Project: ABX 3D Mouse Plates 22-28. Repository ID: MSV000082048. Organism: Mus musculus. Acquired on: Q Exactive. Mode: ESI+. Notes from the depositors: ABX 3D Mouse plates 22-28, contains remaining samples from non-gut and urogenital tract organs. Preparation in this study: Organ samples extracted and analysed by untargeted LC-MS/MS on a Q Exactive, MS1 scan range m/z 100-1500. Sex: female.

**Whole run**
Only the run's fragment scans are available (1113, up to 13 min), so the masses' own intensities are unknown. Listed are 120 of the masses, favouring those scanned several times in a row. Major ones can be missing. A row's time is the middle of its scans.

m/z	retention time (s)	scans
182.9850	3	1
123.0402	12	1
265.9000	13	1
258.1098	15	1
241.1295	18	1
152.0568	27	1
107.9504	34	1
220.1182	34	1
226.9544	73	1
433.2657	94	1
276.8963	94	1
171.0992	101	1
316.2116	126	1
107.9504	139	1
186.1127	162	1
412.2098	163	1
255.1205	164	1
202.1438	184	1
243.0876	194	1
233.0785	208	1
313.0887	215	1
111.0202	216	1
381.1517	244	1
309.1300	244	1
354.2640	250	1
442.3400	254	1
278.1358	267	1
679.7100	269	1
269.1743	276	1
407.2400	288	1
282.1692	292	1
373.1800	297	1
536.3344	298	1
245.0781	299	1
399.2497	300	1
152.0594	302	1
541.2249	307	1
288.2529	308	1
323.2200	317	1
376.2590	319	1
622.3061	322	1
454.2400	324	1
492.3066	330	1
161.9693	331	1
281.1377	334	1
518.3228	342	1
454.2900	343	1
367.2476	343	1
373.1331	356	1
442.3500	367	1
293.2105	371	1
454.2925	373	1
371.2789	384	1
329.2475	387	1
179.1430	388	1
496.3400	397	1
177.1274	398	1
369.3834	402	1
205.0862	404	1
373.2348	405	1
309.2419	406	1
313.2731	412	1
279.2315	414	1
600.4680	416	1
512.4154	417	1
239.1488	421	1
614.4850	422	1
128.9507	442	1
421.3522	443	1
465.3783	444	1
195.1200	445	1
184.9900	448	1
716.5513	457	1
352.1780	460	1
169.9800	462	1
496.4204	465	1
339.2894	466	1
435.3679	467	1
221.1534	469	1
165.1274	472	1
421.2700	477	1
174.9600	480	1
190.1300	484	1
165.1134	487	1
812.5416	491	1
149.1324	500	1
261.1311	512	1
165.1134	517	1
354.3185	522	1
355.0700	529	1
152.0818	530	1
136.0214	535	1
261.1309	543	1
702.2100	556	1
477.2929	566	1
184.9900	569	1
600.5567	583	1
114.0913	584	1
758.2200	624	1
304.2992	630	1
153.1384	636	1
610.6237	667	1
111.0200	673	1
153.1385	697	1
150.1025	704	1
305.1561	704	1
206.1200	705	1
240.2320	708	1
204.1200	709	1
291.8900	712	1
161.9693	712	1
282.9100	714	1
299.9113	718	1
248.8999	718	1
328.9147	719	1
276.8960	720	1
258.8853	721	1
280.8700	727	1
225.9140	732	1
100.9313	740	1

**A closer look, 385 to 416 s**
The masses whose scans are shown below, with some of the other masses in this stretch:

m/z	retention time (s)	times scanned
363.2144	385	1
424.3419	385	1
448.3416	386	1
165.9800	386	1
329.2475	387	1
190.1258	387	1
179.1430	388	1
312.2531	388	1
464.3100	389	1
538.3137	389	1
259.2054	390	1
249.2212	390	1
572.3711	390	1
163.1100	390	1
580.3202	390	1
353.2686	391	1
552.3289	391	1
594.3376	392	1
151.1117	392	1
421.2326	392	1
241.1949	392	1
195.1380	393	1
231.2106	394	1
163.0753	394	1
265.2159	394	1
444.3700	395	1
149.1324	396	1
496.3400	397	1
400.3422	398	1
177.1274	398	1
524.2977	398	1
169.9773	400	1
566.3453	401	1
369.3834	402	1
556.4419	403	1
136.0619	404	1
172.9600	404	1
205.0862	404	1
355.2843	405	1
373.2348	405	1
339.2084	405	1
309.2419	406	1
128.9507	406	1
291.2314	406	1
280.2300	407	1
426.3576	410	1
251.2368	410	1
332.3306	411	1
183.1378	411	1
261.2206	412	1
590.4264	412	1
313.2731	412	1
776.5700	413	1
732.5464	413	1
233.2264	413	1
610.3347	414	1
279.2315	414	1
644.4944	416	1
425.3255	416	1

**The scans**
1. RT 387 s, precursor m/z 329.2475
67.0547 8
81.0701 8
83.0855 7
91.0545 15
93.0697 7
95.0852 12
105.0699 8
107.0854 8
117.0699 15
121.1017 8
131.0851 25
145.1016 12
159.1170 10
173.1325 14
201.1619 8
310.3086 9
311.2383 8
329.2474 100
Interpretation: The ion is C22H33O2+. Confidence 1.00.
Fragment ions: 67.0547 = C5H7+; 81.0701 = C6H9+; 83.0855 = C6H11+; 91.0545 = C7H7+; 93.0697 = C7H9+; 95.0852 = C7H11+; 105.0699 = C8H9+; 107.0854 = C8H11+; 117.0699 = C9H9+; 121.1017 = C9H13+; 131.0851 = C10H11+; 145.1016 = C11H13+; 159.1170 = C12H15+; 173.1325 = C13H17+; 311.2383 = C22H31O+ loss of H2O; 329.2474 = C22H33O2+ (precursor)

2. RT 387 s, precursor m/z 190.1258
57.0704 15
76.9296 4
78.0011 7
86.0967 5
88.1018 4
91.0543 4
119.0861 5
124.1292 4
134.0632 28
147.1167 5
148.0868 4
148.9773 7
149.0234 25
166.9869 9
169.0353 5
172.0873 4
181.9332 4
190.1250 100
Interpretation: Ion C9H20NOS+, likely [M+H]+ of C9H19NOS; structure open.

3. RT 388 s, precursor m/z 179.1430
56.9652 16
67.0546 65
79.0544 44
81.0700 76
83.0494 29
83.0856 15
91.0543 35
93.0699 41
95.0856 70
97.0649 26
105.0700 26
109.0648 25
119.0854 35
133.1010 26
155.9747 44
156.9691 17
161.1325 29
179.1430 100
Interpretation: The ion is C12H19O+. Confidence 0.99.
Fragment ions: 67.0546 = C5H7+; 79.0544 = C6H7+; 81.0700 = C6H9+ loss of C6H10O; 83.0494 = C5H7O+ loss of C7H12; 83.0856 = C6H11+ loss of C6H8O; 91.0543 = C7H7+ loss of C5H12O; 93.0699 = C7H9+ loss of C5H10O; 95.0856 = C7H11+ loss of C5H8O; 97.0649 = C6H9O+ loss of C6H10; 105.0700 = C8H9+ loss of C4H10O; 109.0648 = C7H9O+ loss of C5H10; 119.0854 = C9H11+ loss of C3H8O; 133.1010 = C10H13+ loss of C2H6O; 161.1325 = C12H17+ loss of H2O; 179.1430 = C12H19O+ (precursor)

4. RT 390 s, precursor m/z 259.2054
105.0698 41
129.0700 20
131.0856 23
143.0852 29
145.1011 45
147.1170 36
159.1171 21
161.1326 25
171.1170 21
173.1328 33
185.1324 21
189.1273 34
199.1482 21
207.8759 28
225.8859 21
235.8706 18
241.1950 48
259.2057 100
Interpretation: The ion is C18H27O+. Confidence 1.00. Class: Fatty Acyls.
Fragment ions: 105.0698 = C8H9+; 129.0700 = C10H9+; 131.0856 = C10H11+; 143.0852 = C11H11+; 145.1011 = C11H13+; 147.1170 = C11H15+; 159.1171 = C12H15+; 161.1326 = C12H17+ loss of C6H10O; 171.1170 = C13H15+ loss of C5H12O; 173.1328 = C13H17+ loss of C5H10O; 185.1324 = C14H17+ loss of C4H10O; 189.1273 = C13H17O+ loss of C5H10; 199.1482 = C15H19+ loss of C3H8O; 241.1950 = C18H25+ loss of H2O; 259.2057 = C18H27O+ (precursor)

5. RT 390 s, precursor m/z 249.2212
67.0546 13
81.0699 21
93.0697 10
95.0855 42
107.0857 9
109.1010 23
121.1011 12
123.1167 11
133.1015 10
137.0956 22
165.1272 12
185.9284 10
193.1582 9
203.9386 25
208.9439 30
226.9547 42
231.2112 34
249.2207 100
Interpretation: The ion is C17H29O+. Confidence 1.00.
Fragment ions: 67.0546 = C5H7+; 81.0699 = C6H9+; 93.0697 = C7H9+; 95.0855 = C7H11+; 107.0857 = C8H11+; 109.1010 = C8H13+; 121.1011 = C9H13+; 123.1167 = C9H15+; 133.1015 = C10H13+; 137.0956 = C9H13O+; 165.1272 = C11H17O+ loss of C6H12; 193.1582 = C13H21O+ loss of C4H8; 231.2112 = C17H27+ loss of H2O; 249.2207 = C17H29O+ (precursor)

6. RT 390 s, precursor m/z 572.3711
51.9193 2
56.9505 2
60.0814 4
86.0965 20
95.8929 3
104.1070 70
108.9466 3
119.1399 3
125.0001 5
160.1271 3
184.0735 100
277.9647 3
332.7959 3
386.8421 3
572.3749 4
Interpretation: Level 3: LPC 22:4 | C30H54NO7P | [M+H]+. Double-bond position and branching are not determined.
Fragment ions: 86.0965 = C5H12N+; 104.1070 = C5H14NO+; 125.0001 = C2H6O4P+; 184.0735 = C5H15NO4P+; 572.3749 = C30H55NO7P+ (precursor)

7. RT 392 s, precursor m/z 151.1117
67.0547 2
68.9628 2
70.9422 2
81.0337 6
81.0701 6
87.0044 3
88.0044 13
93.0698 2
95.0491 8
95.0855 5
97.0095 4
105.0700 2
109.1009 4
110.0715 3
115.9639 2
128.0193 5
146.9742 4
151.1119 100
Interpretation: Ion formula probably C10H15O+.

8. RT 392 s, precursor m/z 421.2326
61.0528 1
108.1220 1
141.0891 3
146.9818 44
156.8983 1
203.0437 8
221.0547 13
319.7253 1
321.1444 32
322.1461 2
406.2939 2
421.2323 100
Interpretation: Ion C18H39NaO7P+, likely [M+Na]+ of C18H39O7P; structure open. Confidence 1.00. Class: Organic phosphoric acids and derivatives.
Fragment ions: 141.0891 = C6H14NaO2+; 146.9818 = C2H5NaO4P+; 203.0437 = C6H13NaO4P+; 221.0547 = C6H15NaO5P+; 321.1444 = C12H27NaO6P+; 421.2323 = C18H39NaO7P+ (precursor)
Candidates for C18H39O7P [M+Na]+, with the chance of each: Tri(butoxyethyl)phosphate, CCCCOCCOP(=O)(OCCOCCCC)OCCOCCCC 0.17; something else 0.83

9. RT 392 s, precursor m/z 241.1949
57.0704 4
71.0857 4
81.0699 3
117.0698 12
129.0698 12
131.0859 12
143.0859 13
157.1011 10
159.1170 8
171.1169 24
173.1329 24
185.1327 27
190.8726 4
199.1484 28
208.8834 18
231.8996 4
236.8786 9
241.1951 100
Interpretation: The ion is C18H25+. Confidence 0.99.
Fragment ions: 57.0704 = C4H9+; 71.0857 = C5H11+; 81.0699 = C6H9+; 117.0698 = C9H9+; 129.0698 = C10H9+; 131.0859 = C10H11+; 143.0859 = C11H11+ loss of C7H14; 157.1011 = C12H13+ loss of C6H12; 159.1170 = C12H15+ loss of C6H10; 171.1169 = C13H15+ loss of C5H10; 173.1329 = C13H17+ loss of C5H8; 185.1327 = C14H17+ loss of C4H8; 199.1484 = C15H19+ loss of C3H6; 241.1951 = C18H25+ (precursor)

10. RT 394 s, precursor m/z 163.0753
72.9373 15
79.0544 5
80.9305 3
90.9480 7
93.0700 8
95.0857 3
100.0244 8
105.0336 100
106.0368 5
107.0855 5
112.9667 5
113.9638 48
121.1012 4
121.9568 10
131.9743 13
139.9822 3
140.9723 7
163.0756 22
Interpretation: The ion is C10H11O2+. Confidence 0.92.
Fragment ions: 79.0544 = C6H7+ loss of C4H4O2; 93.0700 = C7H9+ loss of C3H2O2; 105.0336 = C7H5O+ loss of C3H6O; 107.0855 = C8H11+ loss of C2O2; 163.0756 = C10H11O2+ (precursor)

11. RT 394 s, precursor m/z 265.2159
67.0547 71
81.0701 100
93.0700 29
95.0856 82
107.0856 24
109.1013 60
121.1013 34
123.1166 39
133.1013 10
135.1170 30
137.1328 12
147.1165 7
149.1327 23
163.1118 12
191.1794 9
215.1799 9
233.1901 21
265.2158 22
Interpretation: The ion is C17H29O2+. Confidence 1.00. Class: Fatty Acyls.
Fragment ions: 67.0547 = C5H7+; 81.0701 = C6H9+; 93.0700 = C7H9+; 95.0856 = C7H11+; 107.0856 = C8H11+; 109.1013 = C8H13+; 121.1013 = C9H13+; 123.1166 = C9H15+; 133.1013 = C10H13+; 135.1170 = C10H15+; 137.1328 = C10H17+; 147.1165 = C11H15+; 149.1327 = C11H17+; 163.1118 = C11H15O+; 191.1794 = C14H23+ loss of C3H6O2; 215.1799 = C16H23+; 233.1901 = C16H25O+ loss of CH4O; 265.2158 = C17H29O2+ (precursor)

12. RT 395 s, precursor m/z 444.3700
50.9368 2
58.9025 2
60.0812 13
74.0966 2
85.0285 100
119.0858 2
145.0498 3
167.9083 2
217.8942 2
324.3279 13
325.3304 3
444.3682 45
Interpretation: [M+H]+ of CAR 18:0;O, C25H49NO5 (rule-based lipid annotation). Only the carbons, unsaturation and extra oxygens of the chain are known.
Fragment ions: 60.0812 = C3H10N+; 85.0285 = C4H5O2+; 444.3682 = C25H50NO5+ (precursor)

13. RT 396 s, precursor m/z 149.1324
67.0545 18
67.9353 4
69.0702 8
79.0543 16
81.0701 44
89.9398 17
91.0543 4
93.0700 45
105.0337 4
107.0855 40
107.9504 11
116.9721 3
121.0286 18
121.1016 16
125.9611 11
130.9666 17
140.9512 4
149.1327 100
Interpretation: The ion is C11H17+. Confidence 1.00.
Fragment ions: 67.0545 = C5H7+ loss of C6H10; 69.0702 = C5H9+ loss of C6H8; 79.0543 = C6H7+ loss of C5H10; 81.0701 = C6H9+ loss of C5H8; 91.0543 = C7H7+ loss of C4H10; 93.0700 = C7H9+ loss of C4H8; 107.0855 = C8H11+ loss of C3H6; 121.1016 = C9H13+ loss of C2H4; 149.1327 = C11H17+ (precursor)

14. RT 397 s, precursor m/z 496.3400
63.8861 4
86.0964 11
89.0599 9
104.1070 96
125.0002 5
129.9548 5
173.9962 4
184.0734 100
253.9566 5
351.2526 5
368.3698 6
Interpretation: Fragments are those of a lysophosphatidylcholine. Mass fits LPC 16:0, C24H50NO7P, as [M+H]+.
Fragment ions: 86.0964 = C5H12N+; 104.1070 = C5H14NO+; 125.0002 = C2H6O4P+; 184.0734 = C5H15NO4P+; 351.2526 = C21H35O4+

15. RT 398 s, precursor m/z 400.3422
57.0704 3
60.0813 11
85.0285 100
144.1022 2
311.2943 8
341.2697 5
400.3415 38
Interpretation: The ion is C23H46NO4+. Confidence 1.00. Class: Fatty Acyls.
Fragment ions: 60.0813 = C3H10N+; 85.0285 = C4H5O2+; 311.2943 = C20H39O2+ loss of C3H7NO2; 341.2697 = C20H37O4+ loss of C3H9N; 400.3415 = C23H46NO4+ (precursor)

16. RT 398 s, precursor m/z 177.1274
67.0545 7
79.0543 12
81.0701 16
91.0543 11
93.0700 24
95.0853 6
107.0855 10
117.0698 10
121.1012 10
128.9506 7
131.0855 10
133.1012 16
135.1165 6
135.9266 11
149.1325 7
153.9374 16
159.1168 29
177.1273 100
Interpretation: The ion is C12H17O+. Confidence 1.00.
Fragment ions: 67.0545 = C5H7+; 79.0543 = C6H7+ loss of C6H10O; 81.0701 = C6H9+ loss of C6H8O; 91.0543 = C7H7+ loss of C5H10O; 93.0700 = C7H9+ loss of C5H8O; 95.0853 = C7H11+ loss of C5H6O; 107.0855 = C8H11+ loss of C4H6O; 117.0698 = C9H9+ loss of C3H8O; 121.1012 = C9H13+ loss of C3H4O; 131.0855 = C10H11+ loss of C2H6O; 133.1012 = C10H13+ loss of C2H4O; 135.1165 = C10H15+ loss of C2H2O; 149.1325 = C11H17+ loss of CO; 159.1168 = C12H15+ loss of H2O; 177.1273 = C12H17O+ (precursor)

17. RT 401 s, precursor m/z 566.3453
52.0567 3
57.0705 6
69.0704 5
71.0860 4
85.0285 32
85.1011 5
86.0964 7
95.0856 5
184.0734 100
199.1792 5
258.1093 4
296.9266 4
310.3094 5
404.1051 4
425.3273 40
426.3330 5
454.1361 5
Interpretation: Ion formula probably C27H53NO9P+. This ion alone may not settle the call. Confidence 0.73.
Fragment ions: 57.0705 = C4H9+; 69.0704 = C5H9+; 71.0860 = C5H11+; 85.0285 = C4H5O2+; 85.1011 = C6H13+; 86.0964 = C5H12N+; 95.0856 = C7H11+; 184.0734 = C5H15NO4P+; 258.1093 = C8H21NO6P+; 310.3094 = C20H40NO+; 425.3273 = C25H45O5+

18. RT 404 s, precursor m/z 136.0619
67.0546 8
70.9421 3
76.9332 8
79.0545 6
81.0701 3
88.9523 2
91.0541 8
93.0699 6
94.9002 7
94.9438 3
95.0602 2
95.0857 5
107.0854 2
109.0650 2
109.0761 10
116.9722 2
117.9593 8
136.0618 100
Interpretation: Ion formula probably C5H6N5+.

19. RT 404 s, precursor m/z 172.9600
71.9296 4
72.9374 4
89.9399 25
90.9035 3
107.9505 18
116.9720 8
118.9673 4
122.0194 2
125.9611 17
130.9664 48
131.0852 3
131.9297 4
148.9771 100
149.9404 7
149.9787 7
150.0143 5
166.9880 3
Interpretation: Likely inorganic or metal-containing ion. Confidence 0.80.

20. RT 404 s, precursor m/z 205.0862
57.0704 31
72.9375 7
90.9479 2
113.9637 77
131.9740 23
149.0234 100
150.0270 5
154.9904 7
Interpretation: [M+H-H2O]+ of C12H14O4, probably Monobutyl phthalate, CCCCOC(=O)c1ccccc1C(=O)O. Confidence 0.74. Class: Benzene and substituted derivatives.
Fragment ions: 57.0704 = C4H9+; 149.0234 = C8H5O3+ loss of C4H8
Candidates for C12H14O4 [M+H-H2O]+, with the chance of each: Monobutyl phthalate, CCCCOC(=O)c1ccccc1C(=O)O 0.74; something else 0.26

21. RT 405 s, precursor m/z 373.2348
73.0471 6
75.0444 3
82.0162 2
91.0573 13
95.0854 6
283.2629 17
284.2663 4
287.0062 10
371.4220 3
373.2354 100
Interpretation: Ion formula probably C21H34NaO4+. This scan alone may not settle the call.

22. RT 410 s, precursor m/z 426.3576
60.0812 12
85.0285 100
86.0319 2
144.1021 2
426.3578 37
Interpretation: The ion is C25H48NO4+. Confidence 1.00. Class: Fatty Acyls.
Fragment ions: 60.0812 = C3H10N+; 85.0285 = C4H5O2+; 426.3578 = C25H48NO4+ (precursor)

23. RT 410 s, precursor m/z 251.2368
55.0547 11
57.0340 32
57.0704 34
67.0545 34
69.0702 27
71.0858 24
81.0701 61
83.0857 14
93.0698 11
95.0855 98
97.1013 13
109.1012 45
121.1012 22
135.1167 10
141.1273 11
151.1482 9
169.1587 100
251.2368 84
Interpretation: The ion is C17H31O+. Confidence 1.00. Class: Organooxygen compounds.
Fragment ions: 55.0547 = C4H7+; 57.0340 = C3H5O+; 57.0704 = C4H9+; 67.0545 = C5H7+; 69.0702 = C5H9+; 71.0858 = C5H11+; 81.0701 = C6H9+; 83.0857 = C6H11+; 93.0698 = C7H9+; 95.0855 = C7H11+; 97.1013 = C7H13+; 109.1012 = C8H13+; 121.1012 = C9H13+; 135.1167 = C10H15+; 141.1273 = C9H17O+; 151.1482 = C11H19+; 169.1587 = C11H21O+ loss of C6H10; 251.2368 = C17H31O+ (precursor)

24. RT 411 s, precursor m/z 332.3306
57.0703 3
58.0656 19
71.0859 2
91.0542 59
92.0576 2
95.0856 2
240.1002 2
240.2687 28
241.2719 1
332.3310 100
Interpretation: The ion is C23H42N+. Confidence 1.00. Class: Benzene and substituted derivatives.
Fragment ions: 57.0703 = C4H9+; 58.0656 = C3H8N+; 91.0542 = C7H7+; 240.2687 = C16H34N+ loss of C7H8; 332.3310 = C23H42N+ (precursor)

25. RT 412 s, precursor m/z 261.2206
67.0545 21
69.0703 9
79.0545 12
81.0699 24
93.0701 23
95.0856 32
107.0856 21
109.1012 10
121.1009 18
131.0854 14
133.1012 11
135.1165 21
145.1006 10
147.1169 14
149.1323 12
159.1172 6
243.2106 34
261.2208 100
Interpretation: The ion is C18H29O+. Confidence 1.00. Class: Fatty Acyls.
Fragment ions: 67.0545 = C5H7+; 69.0703 = C5H9+; 79.0545 = C6H7+; 81.0699 = C6H9+; 93.0701 = C7H9+; 95.0856 = C7H11+; 107.0856 = C8H11+; 109.1012 = C8H13+; 121.1009 = C9H13+; 131.0854 = C10H11+; 133.1012 = C10H13+; 135.1165 = C10H15+; 145.1006 = C11H13+; 147.1169 = C11H15+; 149.1323 = C11H17+; 159.1172 = C12H15+; 243.2106 = C18H27+ loss of H2O; 261.2208 = C18H29O+ (precursor)

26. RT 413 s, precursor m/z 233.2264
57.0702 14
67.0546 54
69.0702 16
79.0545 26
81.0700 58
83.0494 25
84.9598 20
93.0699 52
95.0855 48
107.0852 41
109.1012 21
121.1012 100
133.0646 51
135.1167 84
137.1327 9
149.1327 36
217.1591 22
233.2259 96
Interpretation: The ion is C17H29+. Confidence 1.00.
Fragment ions: 57.0702 = C4H9+; 67.0546 = C5H7+; 69.0702 = C5H9+; 79.0545 = C6H7+; 81.0700 = C6H9+; 93.0699 = C7H9+; 95.0855 = C7H11+; 107.0852 = C8H11+; 109.1012 = C8H13+; 121.1012 = C9H13+; 135.1167 = C10H15+ loss of C7H14; 137.1327 = C10H17+ loss of C7H12; 149.1327 = C11H17+ loss of C6H12; 233.2259 = C17H29+ (precursor)
Candidates for C17H30O [M+H-H2O]+, with the chance of each: heptadeca-7,9,12-trien-6-ol, CCCCC=CCC=CC=CC(O)CCCCC 0.08; C=CCCCCCC(O)C=CC=CCCCCC (in silico) 0.04; something else 0.88

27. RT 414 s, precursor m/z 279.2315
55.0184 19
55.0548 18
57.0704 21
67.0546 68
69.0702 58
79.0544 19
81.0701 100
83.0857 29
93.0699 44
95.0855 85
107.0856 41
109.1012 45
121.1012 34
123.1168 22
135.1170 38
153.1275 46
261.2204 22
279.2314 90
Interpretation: The ion is C18H31O2+. Confidence 1.00. Class: Fatty Acyls.
Fragment ions: 55.0184 = C3H3O+; 55.0548 = C4H7+; 57.0704 = C4H9+; 67.0546 = C5H7+; 69.0702 = C5H9+; 79.0544 = C6H7+; 81.0701 = C6H9+; 83.0857 = C6H11+; 93.0699 = C7H9+; 95.0855 = C7H11+; 107.0856 = C8H11+; 109.1012 = C8H13+; 121.1012 = C9H13+; 123.1168 = C9H15+; 135.1170 = C10H15+; 153.1275 = C10H17O+; 261.2204 = C18H29O+ loss of H2O; 279.2314 = C18H31O2+ (precursor)

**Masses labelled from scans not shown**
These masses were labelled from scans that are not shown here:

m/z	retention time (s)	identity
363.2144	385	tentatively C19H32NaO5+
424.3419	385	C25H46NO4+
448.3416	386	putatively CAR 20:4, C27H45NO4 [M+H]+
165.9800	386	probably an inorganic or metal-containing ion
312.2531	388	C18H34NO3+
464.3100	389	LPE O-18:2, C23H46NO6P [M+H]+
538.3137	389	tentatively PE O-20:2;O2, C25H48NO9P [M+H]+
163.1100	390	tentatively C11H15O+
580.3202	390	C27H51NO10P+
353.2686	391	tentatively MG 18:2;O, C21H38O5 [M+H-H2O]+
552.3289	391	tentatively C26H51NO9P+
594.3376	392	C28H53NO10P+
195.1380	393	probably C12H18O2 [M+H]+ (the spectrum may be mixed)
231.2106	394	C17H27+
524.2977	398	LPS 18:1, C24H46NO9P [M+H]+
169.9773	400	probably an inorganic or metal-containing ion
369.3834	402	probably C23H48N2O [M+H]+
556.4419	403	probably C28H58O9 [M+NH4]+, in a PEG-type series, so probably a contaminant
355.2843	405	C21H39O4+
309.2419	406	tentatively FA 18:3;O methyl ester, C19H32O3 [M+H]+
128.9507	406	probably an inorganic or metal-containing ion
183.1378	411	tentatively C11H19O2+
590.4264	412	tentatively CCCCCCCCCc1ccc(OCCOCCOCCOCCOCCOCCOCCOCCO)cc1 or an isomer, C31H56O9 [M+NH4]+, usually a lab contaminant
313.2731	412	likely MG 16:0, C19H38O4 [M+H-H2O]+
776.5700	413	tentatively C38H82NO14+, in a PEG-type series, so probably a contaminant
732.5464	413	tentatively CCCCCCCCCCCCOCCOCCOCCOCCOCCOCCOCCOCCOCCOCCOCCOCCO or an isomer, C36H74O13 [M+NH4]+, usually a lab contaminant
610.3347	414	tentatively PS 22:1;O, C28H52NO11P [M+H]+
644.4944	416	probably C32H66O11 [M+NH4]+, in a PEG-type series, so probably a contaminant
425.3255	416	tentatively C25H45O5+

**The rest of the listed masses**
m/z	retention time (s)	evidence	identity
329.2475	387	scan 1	C22H33O2+
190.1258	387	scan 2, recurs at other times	probably C9H19NOS [M+H]+ (perhaps background, or a peak's tail)
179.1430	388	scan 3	C12H19O+
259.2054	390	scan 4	C18H27O+
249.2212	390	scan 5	C17H29O+
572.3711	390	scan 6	LPC 22:4, C30H54NO7P [M+H]+
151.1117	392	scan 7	tentatively C10H15O+
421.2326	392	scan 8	probably C18H39O7P [M+Na]+
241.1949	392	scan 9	C18H25+
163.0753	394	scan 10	C10H11O2+
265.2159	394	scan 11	C17H29O2+
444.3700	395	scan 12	CAR 18:0;O, C25H49NO5 [M+H]+
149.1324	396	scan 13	C11H17+
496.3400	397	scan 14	LPC 16:0, C24H50NO7P [M+H]+
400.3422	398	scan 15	C23H46NO4+
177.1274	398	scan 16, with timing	probably [M+H-H2O]+ of the molecule that gives 195.1380 (C12H18O2)
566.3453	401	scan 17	tentatively C27H53NO9P+
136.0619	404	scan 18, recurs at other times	tentatively C5H6N5+ (perhaps background, or a peak's tail)
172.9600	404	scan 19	probably an inorganic or metal-containing ion
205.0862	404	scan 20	likely Monobutyl phthalate, C12H14O4 [M+H-H2O]+, usually a lab contaminant
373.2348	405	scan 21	tentatively C21H34NaO4+
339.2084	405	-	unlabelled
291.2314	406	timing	probably [M+H-H2O]+ of the molecule that gives 309.2419 (tentatively FA 18:3;O methyl ester)
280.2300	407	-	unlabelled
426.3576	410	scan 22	C25H48NO4+
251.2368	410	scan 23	C17H31O+
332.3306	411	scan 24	C23H42N+
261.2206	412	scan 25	C18H29O+
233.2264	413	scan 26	C17H29+
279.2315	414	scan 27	C18H31O2+

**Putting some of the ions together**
- At 393 s, 2 masses probably come from one molecule, C12H18O2: 195.1380 [M+H]+ and 177.1274 [M+H-H2O]+.
- At 406 s, 2 masses probably come from one molecule, tentatively FA 18:3;O methyl ester (C19H32O3): 309.2419 [M+H]+ and 291.2314 [M+H-H2O]+.